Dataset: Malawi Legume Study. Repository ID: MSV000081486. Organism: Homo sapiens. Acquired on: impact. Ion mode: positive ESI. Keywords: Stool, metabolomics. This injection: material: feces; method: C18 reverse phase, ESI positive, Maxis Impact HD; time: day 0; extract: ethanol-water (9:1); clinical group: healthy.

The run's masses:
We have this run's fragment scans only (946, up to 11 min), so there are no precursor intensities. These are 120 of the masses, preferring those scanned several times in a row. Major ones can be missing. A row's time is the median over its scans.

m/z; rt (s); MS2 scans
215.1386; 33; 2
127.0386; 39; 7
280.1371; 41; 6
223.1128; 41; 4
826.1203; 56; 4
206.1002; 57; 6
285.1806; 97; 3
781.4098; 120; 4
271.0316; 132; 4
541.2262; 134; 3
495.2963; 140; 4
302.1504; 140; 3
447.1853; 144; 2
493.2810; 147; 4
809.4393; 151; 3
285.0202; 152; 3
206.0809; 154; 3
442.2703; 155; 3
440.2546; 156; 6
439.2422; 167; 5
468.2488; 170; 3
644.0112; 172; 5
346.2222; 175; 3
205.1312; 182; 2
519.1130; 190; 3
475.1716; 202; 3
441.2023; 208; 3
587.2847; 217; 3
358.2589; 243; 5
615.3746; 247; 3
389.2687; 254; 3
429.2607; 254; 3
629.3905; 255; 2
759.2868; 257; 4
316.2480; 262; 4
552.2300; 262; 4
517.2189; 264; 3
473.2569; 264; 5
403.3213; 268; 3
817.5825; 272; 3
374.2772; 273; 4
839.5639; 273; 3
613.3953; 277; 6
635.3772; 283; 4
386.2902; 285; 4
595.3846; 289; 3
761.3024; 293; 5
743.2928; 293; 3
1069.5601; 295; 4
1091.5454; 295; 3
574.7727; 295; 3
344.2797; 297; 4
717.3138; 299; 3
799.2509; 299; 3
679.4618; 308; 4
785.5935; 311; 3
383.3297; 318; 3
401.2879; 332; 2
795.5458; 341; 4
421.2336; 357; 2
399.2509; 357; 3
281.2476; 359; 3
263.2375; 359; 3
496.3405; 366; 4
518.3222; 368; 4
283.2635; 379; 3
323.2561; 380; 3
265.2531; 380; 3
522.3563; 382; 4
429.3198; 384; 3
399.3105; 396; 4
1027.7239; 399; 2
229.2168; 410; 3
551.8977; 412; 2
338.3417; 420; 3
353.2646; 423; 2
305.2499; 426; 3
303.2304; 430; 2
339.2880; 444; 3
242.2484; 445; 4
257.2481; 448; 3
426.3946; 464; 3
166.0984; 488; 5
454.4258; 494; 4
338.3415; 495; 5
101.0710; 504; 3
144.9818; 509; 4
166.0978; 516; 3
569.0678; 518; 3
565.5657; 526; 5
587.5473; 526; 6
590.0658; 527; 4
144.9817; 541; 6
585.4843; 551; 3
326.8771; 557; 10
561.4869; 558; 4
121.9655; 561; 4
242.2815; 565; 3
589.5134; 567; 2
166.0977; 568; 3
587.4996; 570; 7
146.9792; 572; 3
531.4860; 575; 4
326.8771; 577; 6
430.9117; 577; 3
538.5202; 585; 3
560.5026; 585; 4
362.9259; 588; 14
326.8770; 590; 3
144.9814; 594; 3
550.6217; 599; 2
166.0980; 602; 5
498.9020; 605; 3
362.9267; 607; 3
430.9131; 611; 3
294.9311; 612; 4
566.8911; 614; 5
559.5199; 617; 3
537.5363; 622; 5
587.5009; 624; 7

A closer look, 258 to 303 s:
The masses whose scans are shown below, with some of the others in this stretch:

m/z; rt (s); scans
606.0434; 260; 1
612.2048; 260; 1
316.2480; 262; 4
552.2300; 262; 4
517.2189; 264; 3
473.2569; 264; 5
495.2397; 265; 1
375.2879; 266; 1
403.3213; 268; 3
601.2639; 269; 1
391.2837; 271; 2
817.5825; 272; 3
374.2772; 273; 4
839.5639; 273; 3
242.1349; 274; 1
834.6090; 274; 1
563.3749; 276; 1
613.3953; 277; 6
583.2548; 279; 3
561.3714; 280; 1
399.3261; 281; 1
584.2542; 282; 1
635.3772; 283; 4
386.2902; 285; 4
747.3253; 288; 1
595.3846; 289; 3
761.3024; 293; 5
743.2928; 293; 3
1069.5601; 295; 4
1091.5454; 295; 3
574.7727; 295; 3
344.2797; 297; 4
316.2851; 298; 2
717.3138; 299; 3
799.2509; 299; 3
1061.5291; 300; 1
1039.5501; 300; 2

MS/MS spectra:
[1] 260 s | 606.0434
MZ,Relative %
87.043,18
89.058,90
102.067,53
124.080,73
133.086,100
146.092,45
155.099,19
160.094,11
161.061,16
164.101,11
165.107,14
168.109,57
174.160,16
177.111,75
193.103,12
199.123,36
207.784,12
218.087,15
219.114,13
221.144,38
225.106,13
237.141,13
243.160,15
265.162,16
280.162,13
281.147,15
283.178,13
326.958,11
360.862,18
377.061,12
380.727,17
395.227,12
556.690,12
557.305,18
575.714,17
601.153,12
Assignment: By mass alone: 174.160 C8H20N3O+, 87.043 C4H7O2+. No confident formula. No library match.

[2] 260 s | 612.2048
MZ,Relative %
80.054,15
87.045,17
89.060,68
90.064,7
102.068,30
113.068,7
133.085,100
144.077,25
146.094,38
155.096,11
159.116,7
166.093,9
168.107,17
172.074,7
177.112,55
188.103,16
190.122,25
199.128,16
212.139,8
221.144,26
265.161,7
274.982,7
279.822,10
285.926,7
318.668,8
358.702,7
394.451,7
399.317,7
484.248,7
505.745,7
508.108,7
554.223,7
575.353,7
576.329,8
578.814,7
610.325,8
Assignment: By mass alone: 89.060 C4H9O2+, 87.045 C4H7O2+. Possible markers: 89.060 (polyethylene glycol unit). No confident formula. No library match.

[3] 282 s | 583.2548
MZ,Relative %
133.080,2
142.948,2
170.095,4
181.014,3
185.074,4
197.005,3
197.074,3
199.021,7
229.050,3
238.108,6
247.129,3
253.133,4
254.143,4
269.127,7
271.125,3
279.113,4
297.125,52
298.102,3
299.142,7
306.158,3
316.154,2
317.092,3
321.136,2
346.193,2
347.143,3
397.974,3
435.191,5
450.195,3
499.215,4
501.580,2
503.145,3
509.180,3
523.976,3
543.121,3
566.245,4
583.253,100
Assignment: Likely formula C33H34N4O6 ([M+H]+, ion C33H35N4O6+).
Peaks: 181.014 C8H5O5+; 238.108 C12H16NO4+; 247.129 C10H19N2O5+; 253.133 C16H17N2O+; 269.127 C16H17N2O2+; 271.125 C19H15N2+; 279.113 C17H15N2O2+; 297.125 C17H17N2O3+; 298.102 C12H16N3O6+; 316.154 C18H22NO4+; 317.092 C19H13N2O3+; 346.193 C22H24N3O+; 347.143 C26H19O+; 435.191 C25H27N2O5+; 509.180 C29H25N4O5+; 583.253 precursor

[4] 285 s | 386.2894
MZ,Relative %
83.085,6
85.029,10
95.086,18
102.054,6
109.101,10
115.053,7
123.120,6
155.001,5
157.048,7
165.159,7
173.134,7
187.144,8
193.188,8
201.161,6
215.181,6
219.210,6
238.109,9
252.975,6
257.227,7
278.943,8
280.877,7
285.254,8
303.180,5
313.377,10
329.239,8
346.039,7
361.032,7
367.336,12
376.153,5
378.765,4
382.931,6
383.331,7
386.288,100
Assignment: Ion formula probably C21H40NO5+.

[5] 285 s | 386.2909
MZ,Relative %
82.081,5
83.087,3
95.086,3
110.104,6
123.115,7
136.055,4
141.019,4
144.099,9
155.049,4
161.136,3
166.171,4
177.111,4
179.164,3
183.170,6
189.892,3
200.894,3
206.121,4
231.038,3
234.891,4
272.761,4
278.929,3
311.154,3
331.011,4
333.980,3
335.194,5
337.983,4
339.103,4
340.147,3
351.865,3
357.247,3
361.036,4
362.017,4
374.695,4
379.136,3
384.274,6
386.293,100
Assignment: Ion formula probably C21H40NO5+.

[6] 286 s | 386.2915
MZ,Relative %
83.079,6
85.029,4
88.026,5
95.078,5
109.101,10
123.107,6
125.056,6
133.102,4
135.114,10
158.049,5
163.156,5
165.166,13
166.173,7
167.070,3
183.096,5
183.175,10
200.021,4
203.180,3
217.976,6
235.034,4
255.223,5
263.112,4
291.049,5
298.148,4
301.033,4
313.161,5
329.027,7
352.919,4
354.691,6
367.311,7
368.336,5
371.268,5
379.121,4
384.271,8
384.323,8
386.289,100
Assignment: Ion formula C21H40NO5+; adduct and structure open. This scan alone may not settle the call.

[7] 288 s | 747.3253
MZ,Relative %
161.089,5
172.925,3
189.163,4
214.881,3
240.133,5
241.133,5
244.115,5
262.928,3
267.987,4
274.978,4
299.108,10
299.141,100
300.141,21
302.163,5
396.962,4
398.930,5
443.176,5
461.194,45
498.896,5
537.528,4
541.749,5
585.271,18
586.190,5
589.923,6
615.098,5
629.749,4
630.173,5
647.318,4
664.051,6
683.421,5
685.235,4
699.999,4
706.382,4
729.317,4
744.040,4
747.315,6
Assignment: Ion formula probably C39H47N4O11+. Likely class: Tetrapyrroles and derivatives.
Possible structures for C39H46N4O11 [M+H]+ (probability): C=CC1=C(C)C(=Cc2[nH]c(Cc3[nH]c(C=C4NC(=O)C(C)=C4C=C)c(C)c3CCC(=O)OCC3OC(O)C(O)C(O)C3O)c(CCC(=O)O)c2C)NC1=O, p=0.38; C=CC1=C(C)C(=Cc2[nH]c(Cc3[nH]c(C=C4NC(=O)C(C)=C4C=C)c(C)c3CCC(=O)O)c(CCC(=O)OC3OC(CO)C(O)C(O)C3O)c2C)NC1=O, p=0.09; something else, p=0.53
Peaks: 189.163 C14H21+; 240.133 C11H18N3O3+; 241.133 C15H17N2O+; 244.115 C6H18N3O7+; 443.176 C18H27N4O9+; 585.271 C33H37N4O6+; 586.190 C36H28NO7+; 747.315 precursor

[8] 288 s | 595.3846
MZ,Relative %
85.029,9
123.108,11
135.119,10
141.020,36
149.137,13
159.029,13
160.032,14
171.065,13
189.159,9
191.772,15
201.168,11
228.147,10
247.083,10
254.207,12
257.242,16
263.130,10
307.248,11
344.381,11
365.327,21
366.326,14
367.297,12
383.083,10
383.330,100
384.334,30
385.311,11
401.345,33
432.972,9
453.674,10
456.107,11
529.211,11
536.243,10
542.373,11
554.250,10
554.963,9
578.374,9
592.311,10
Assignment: Ion formula C33H55O9+; adduct and structure open.

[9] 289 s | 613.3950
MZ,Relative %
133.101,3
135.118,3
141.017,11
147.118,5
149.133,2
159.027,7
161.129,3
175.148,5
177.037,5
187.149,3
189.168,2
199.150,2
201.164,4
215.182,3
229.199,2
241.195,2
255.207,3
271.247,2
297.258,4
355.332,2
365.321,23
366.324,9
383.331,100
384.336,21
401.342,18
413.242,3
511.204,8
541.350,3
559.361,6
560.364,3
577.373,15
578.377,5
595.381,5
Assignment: [M+H]+ of C33H56O10; a weak lead is cholestane-3,7,12,25-tetrol-3-glucuronide, CC(CCCC(C)(C)O)C1CCC2C3C(O)CC4CC(OC5OC(C(=O)O)C(O)C(O)C5O)CCC4(C)C3CC(O)C12C or something close to it.
Possible structures for C33H56O10 [M+H]+ (probability): cholestane-3,7,12,25-tetrol-3-glucuronide, CC(CCCC(C)(C)O)C1CCC2C3C(O)CC4CC(OC5OC(C(=O)O)C(O)C(O)C5O)CCC4(C)C3CC(O)C12C, p=0.20; something else, p=0.80
Peaks: 141.017 C6H5O4+; 147.118 C11H15+; 175.148 C13H19+; 383.331 C27H43O+; 401.342 C27H45O2+; 559.361 C33H51O7+; 577.373 C33H53O8+; 595.381 C33H55O9+

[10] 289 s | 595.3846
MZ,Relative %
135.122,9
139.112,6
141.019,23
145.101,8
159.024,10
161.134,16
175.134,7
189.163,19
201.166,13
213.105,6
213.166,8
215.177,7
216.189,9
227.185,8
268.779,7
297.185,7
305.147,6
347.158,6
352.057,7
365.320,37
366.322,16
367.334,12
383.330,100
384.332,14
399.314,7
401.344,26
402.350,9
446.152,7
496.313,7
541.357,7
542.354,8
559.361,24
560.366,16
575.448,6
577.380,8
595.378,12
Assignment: Likely formula C33H54O9 ([M+H]+, ion C33H55O9+).
Peaks: 139.112 C9H15O+; 141.019 C6H5O4+; 145.101 C11H13+; 189.163 C14H21+; 297.185 C20H25O2+; 365.320 C27H41+; 367.334 C27H43+; 383.330 C27H43O+; 399.314 C23H43O5+; 401.344 C27H45O2+; 541.357 C33H49O6+; 559.361 C33H51O7+; 595.378 precursor

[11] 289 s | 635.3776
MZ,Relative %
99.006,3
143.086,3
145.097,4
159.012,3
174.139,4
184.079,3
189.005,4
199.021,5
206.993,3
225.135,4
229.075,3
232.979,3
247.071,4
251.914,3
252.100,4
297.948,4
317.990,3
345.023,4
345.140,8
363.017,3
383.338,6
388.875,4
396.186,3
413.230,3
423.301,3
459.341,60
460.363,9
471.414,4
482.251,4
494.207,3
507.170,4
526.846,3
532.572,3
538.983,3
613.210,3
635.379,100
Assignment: Ion formula probably C33H56NaO10+.

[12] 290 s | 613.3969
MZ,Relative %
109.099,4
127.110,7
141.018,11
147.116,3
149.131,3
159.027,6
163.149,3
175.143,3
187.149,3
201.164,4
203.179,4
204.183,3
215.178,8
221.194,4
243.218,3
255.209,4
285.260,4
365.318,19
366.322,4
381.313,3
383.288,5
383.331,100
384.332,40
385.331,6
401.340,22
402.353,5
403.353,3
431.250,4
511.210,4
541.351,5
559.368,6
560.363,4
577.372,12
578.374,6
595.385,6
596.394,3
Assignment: [M+H]+ of C33H56O10; a weak lead is cholestane-3,7,12,25-tetrol-3-glucuronide, CC(CCCC(C)(C)O)C1CCC2C3C(O)CC4CC(OC5OC(C(=O)O)C(O)C(O)C5O)CCC4(C)C3CC(O)C12C or something close to it.
Possible structures for C33H56O10 [M+H]+ (probability): cholestane-3,7,12,25-tetrol-3-glucuronide, CC(CCCC(C)(C)O)C1CCC2C3C(O)CC4CC(OC5OC(C(=O)O)C(O)C(O)C5O)CCC4(C)C3CC(O)C12C, p=0.20; something else, p=0.80
Peaks: 141.018 C6H5O4+; 215.178 C16H23+; 255.209 C19H27+; 383.331 C27H43O+; 385.331 C23H45O4+; 401.340 C27H45O2+; 541.351 C33H49O6+; 577.372 C33H53O8+; 595.385 C33H55O9+

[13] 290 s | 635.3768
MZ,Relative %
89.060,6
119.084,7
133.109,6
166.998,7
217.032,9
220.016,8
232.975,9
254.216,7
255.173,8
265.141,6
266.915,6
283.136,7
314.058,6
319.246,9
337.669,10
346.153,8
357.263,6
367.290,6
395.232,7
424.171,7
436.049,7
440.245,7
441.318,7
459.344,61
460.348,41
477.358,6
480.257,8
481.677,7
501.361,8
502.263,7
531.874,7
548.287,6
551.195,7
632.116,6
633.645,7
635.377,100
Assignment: Ion formula probably C33H56NaO10+.

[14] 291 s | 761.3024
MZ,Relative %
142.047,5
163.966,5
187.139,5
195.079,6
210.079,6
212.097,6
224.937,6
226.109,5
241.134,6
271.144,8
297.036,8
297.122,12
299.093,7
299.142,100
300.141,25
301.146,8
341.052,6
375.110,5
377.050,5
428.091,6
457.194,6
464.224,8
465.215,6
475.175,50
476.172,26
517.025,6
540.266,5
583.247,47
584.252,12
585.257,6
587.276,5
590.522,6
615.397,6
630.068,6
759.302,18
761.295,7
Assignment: Ion formula probably C39H45N4O12+. This scan alone may not settle the call.
Possible structures for C39H44N4O12 [M+H]+ (probability): Bilirubin glucuronide, C=CC1=C(C)C(=Cc2[nH]c(Cc3[nH]c(C=C4NC(=O)C(C)=C4C=C)c(C)c3CCC(=O)O)c(CCC(=O)OC3OC(C(=O)O)C(O)C(O)C3O)c2C)NC1=O, p=0.15; mono(glucosyluronic acid)bilirubin, C=CC1=C(C)C(=Cc2[nH]c(Cc3[nH]c(C=C4NC(=O)C(C)=C4C=C)c(C)c3CCC(=O)OC3OC(C(=O)O)C(O)C(O)C3O)c(CCC(=O)O)c2C)NC1=O, p=0.09; C=CC1=C(C)C(=Cc2[nH]c(Cc3[nH]c(C=C4NC(=O)C(C)=C4C=C)c(C)c3CCC(=O)O)c(CCC(=O)OC3C(O)OC(C(=O)O)C(O)C3O)c2C)NC1=O, p=0.05; C=CC1=C(C)C(=CC2=NC(Cc3[nH]c(C=C4NC(=O)C(C)=C4C=C)c(C)c3CCC(=O)OC3OC(C(=O)O)C(O)C(O)C3O)C(CCC(=O)O)=C2C)NC1=O, p=0.03; C=CC1=C(C)C(=Cc2[nH]c(Cc3[nH]c(C=C4NC(=O)C(C)=C4C=C)c(C)c3CCC(=O)OC3C(O)C(O)OC(C(=O)O)C3O)c(CCC(=O)O)c2C)NC1=O, p=0.03; something else, p=0.65
Peaks: 241.134 C15H17N2O+; 271.144 C16H19N2O2+; 297.036 C11H9N2O8+; 300.141 C9H22N3O8+; 476.172 C27H26NO7+; 540.266 C36H34N3O2+; 761.295 precursor

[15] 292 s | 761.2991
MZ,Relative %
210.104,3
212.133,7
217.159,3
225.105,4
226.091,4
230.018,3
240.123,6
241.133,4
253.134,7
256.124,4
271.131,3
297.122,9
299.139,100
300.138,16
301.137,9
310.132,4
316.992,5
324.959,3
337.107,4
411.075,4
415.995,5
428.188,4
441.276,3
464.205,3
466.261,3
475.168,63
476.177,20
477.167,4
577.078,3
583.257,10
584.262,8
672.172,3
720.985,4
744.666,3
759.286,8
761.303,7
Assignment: Likely formula C39H44N4O12 ([M+H]+, ion C39H45N4O12+). This scan alone may not settle the call.
Possible structures for C39H44N4O12 [M+H]+ (probability): Bilirubin glucuronide, C=CC1=C(C)C(=Cc2[nH]c(Cc3[nH]c(C=C4NC(=O)C(C)=C4C=C)c(C)c3CCC(=O)O)c(CCC(=O)OC3OC(C(=O)O)C(O)C(O)C3O)c2C)NC1=O, p=0.16; mono(glucosyluronic acid)bilirubin, C=CC1=C(C)C(=Cc2[nH]c(Cc3[nH]c(C=C4NC(=O)C(C)=C4C=C)c(C)c3CCC(=O)OC3OC(C(=O)O)C(O)C(O)C3O)c(CCC(=O)O)c2C)NC1=O, p=0.10; C=CC1=C(C)C(=Cc2[nH]c(Cc3[nH]c(C=C4NC(=O)C(C)=C4C=C)c(C)c3CCC(=O)O)c(CCC(=O)OC3C(O)OC(C(=O)O)C(O)C3O)c2C)NC1=O, p=0.05; C=CC1=C(C)C(=CC2=NC(Cc3[nH]c(C=C4NC(=O)C(C)=C4C=C)c(C)c3CCC(=O)OC3OC(C(=O)O)C(O)C(O)C3O)C(CCC(=O)O)=C2C)NC1=O, p=0.03; C=CC1=C(C)C(=Cc2[nH]c(Cc3[nH]c(C=C4NC(=O)C(C)=C4C=C)c(C)c3CCC(=O)OC3C(O)C(O)OC(C(=O)O)C3O)c(CCC(=O)O)c2C)NC1=O, p=0.03; something else, p=0.63
Peaks: 240.123 C12H18NO4+; 253.134 C16H17N2O+; 297.122 C17H17N2O3+; 299.139 C17H19N2O3+; 476.177 C20H30NO12+; 761.303 precursor

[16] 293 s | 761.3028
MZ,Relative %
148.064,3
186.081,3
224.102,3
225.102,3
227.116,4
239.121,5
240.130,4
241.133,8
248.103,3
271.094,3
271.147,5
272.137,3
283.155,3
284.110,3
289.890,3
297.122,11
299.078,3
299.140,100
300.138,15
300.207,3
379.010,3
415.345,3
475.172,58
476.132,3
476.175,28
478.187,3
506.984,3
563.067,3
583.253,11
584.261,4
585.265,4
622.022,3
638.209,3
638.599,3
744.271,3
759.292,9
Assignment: [M+H]+ of C39H44N4O12; a weak lead is Bilirubin glucuronide, C=CC1=C(C)C(=Cc2[nH]c(Cc3[nH]c(C=C4NC(=O)C(C)=C4C=C)c(C)c3CCC(=O)O)c(CCC(=O)OC3OC(C(=O)O)C(O)C(O)C3O)c2C)NC1=O or something close to it. Likely class: Tetrapyrroles and derivatives.
Possible structures for C39H44N4O12 [M+H]+ (probability): Bilirubin glucuronide, C=CC1=C(C)C(=Cc2[nH]c(Cc3[nH]c(C=C4NC(=O)C(C)=C4C=C)c(C)c3CCC(=O)O)c(CCC(=O)OC3OC(C(=O)O)C(O)C(O)C3O)c2C)NC1=O, p=0.23; mono(glucosyluronic acid)bilirubin, C=CC1=C(C)C(=Cc2[nH]c(Cc3[nH]c(C=C4NC(=O)C(C)=C4C=C)c(C)c3CCC(=O)OC3OC(C(=O)O)C(O)C(O)C3O)c(CCC(=O)O)c2C)NC1=O, p=0.21; C=CC1=C(C)C(=Cc2[nH]c(Cc3[nH]c(C=C4NC(=O)C(C)=C4C=C)c(C)c3CCC(=O)O)c(CCC(=O)OC3C(O)C(O)OC(C(=O)O)C3O)c2C)NC1=O, p=0.03; C=CC1=C(C)C(=Cc2[nH]c(Cc3[nH]c(C=C4NC(=O)C(C)=C4C=C)c(C)c3CCC(=O)O)c(CCC(=O)OC3C(O)OC(C(=O)O)C(O)C3O)c2C)NC1=O, p=0.03; something else, p=0.50
Peaks: 227.116 C14H15N2O+; 241.133 C15H17N2O+; 271.147 C21H19+; 297.122 C17H17N2O3+; 299.140 C17H19N2O3+

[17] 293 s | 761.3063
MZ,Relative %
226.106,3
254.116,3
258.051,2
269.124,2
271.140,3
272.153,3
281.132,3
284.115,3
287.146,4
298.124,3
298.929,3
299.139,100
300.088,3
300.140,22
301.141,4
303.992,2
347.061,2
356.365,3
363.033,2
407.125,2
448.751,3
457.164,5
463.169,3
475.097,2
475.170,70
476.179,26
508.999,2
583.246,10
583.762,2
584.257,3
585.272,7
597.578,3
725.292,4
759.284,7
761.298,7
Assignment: Ion formula probably C39H45N4O12+.
Peaks: 299.139 C17H19N2O3+; 585.272 C33H37N4O6+; 761.298 precursor

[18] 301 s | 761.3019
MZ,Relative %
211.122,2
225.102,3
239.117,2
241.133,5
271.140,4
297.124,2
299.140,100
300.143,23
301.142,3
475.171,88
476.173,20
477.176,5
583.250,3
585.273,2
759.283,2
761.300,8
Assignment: [M+H]+ of C39H44N4O12; a weak lead is Bilirubin glucuronide, C=CC1=C(C)C(=Cc2[nH]c(Cc3[nH]c(C=C4NC(=O)C(C)=C4C=C)c(C)c3CCC(=O)O)c(CCC(=O)OC3OC(C(=O)O)C(O)C(O)C3O)c2C)NC1=O or something close to it.
Possible structures for C39H44N4O12 [M+H]+ (probability): Bilirubin glucuronide, C=CC1=C(C)C(=Cc2[nH]c(Cc3[nH]c(C=C4NC(=O)C(C)=C4C=C)c(C)c3CCC(=O)O)c(CCC(=O)OC3OC(C(=O)O)C(O)C(O)C3O)c2C)NC1=O, p=0.23; mono(glucosyluronic acid)bilirubin, C=CC1=C(C)C(=Cc2[nH]c(Cc3[nH]c(C=C4NC(=O)C(C)=C4C=C)c(C)c3CCC(=O)OC3OC(C(=O)O)C(O)C(O)C3O)c(CCC(=O)O)c2C)NC1=O, p=0.21; C=CC1=C(C)C(=Cc2[nH]c(Cc3[nH]c(C=C4NC(=O)C(C)=C4C=C)c(C)c3CCC(=O)O)c(CCC(=O)OC3C(O)C(O)OC(C(=O)O)C3O)c2C)NC1=O, p=0.03; C=CC1=C(C)C(=Cc2[nH]c(Cc3[nH]c(C=C4NC(=O)C(C)=C4C=C)c(C)c3CCC(=O)O)c(CCC(=O)OC3C(O)OC(C(=O)O)C(O)C3O)c2C)NC1=O, p=0.03; something else, p=0.50
Peaks: 241.133 C15H17N2O+; 299.140 C17H19N2O3+; 475.171 C23H27N2O9+; 761.300 precursor

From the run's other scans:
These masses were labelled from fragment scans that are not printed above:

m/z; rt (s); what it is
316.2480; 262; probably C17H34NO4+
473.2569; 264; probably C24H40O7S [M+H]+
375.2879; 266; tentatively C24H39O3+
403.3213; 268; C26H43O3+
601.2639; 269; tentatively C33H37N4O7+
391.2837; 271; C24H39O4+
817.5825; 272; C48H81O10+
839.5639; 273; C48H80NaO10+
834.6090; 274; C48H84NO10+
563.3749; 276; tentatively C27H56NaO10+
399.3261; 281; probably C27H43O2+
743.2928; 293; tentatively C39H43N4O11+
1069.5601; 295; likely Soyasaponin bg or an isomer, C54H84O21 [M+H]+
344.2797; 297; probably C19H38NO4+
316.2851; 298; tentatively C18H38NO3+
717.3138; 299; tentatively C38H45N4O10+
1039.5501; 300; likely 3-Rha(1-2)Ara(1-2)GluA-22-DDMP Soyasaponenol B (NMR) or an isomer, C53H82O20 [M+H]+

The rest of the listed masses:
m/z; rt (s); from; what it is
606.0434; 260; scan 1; not assigned
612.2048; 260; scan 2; not assigned
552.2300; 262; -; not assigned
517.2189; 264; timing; probably [M+2Na-H]+ of the molecule that gives 473.2569 (C24H40O7S)
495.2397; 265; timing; probably [M+Na]+ of the molecule that gives 473.2569 (C24H40O7S)
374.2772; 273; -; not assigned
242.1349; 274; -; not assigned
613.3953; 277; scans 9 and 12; tentatively cholestane-3,7,12,25-tetrol-3-glucuronide or an isomer, C33H56O10 [M+H]+
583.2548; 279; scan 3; probably C33H34N4O6 [M+H]+
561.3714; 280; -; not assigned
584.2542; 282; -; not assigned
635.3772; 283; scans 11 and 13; tentatively C33H56NaO10+
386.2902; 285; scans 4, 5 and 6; tentatively C21H40NO5+
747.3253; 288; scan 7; tentatively C39H47N4O11+
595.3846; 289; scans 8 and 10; probably C33H54O9 [M+H]+
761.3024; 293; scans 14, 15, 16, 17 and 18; tentatively Bilirubin glucuronide or an isomer, C39H44N4O12 [M+H]+
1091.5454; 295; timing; probably [M+Na]+ of the molecule that gives 1069.5601 (likely Soyasaponin bg or an isomer)
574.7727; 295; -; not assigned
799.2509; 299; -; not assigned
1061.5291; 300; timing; probably [M+Na]+ of the molecule that gives 1039.5501 (C53H82O20)

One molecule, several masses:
- At 264 s, 3 masses probably come from one molecule, C24H40O7S: 473.2569 [M+H]+, 495.2397 [M+Na]+ and 517.2189 [M+2Na-H]+.
- At 295 s, 2 masses probably come from one molecule, likely Soyasaponin bg or an isomer (C54H84O21): 1069.5601 [M+H]+ and 1091.5454 [M+Na]+.
- At 300 s, 2 masses probably come from one molecule, likely 3-Rha(1-2)Ara(1-2)GluA-22-DDMP Soyasaponenol B (NMR) or an isomer (C53H82O20): 1039.5501 [M+H]+ and 1061.5291 [M+Na]+.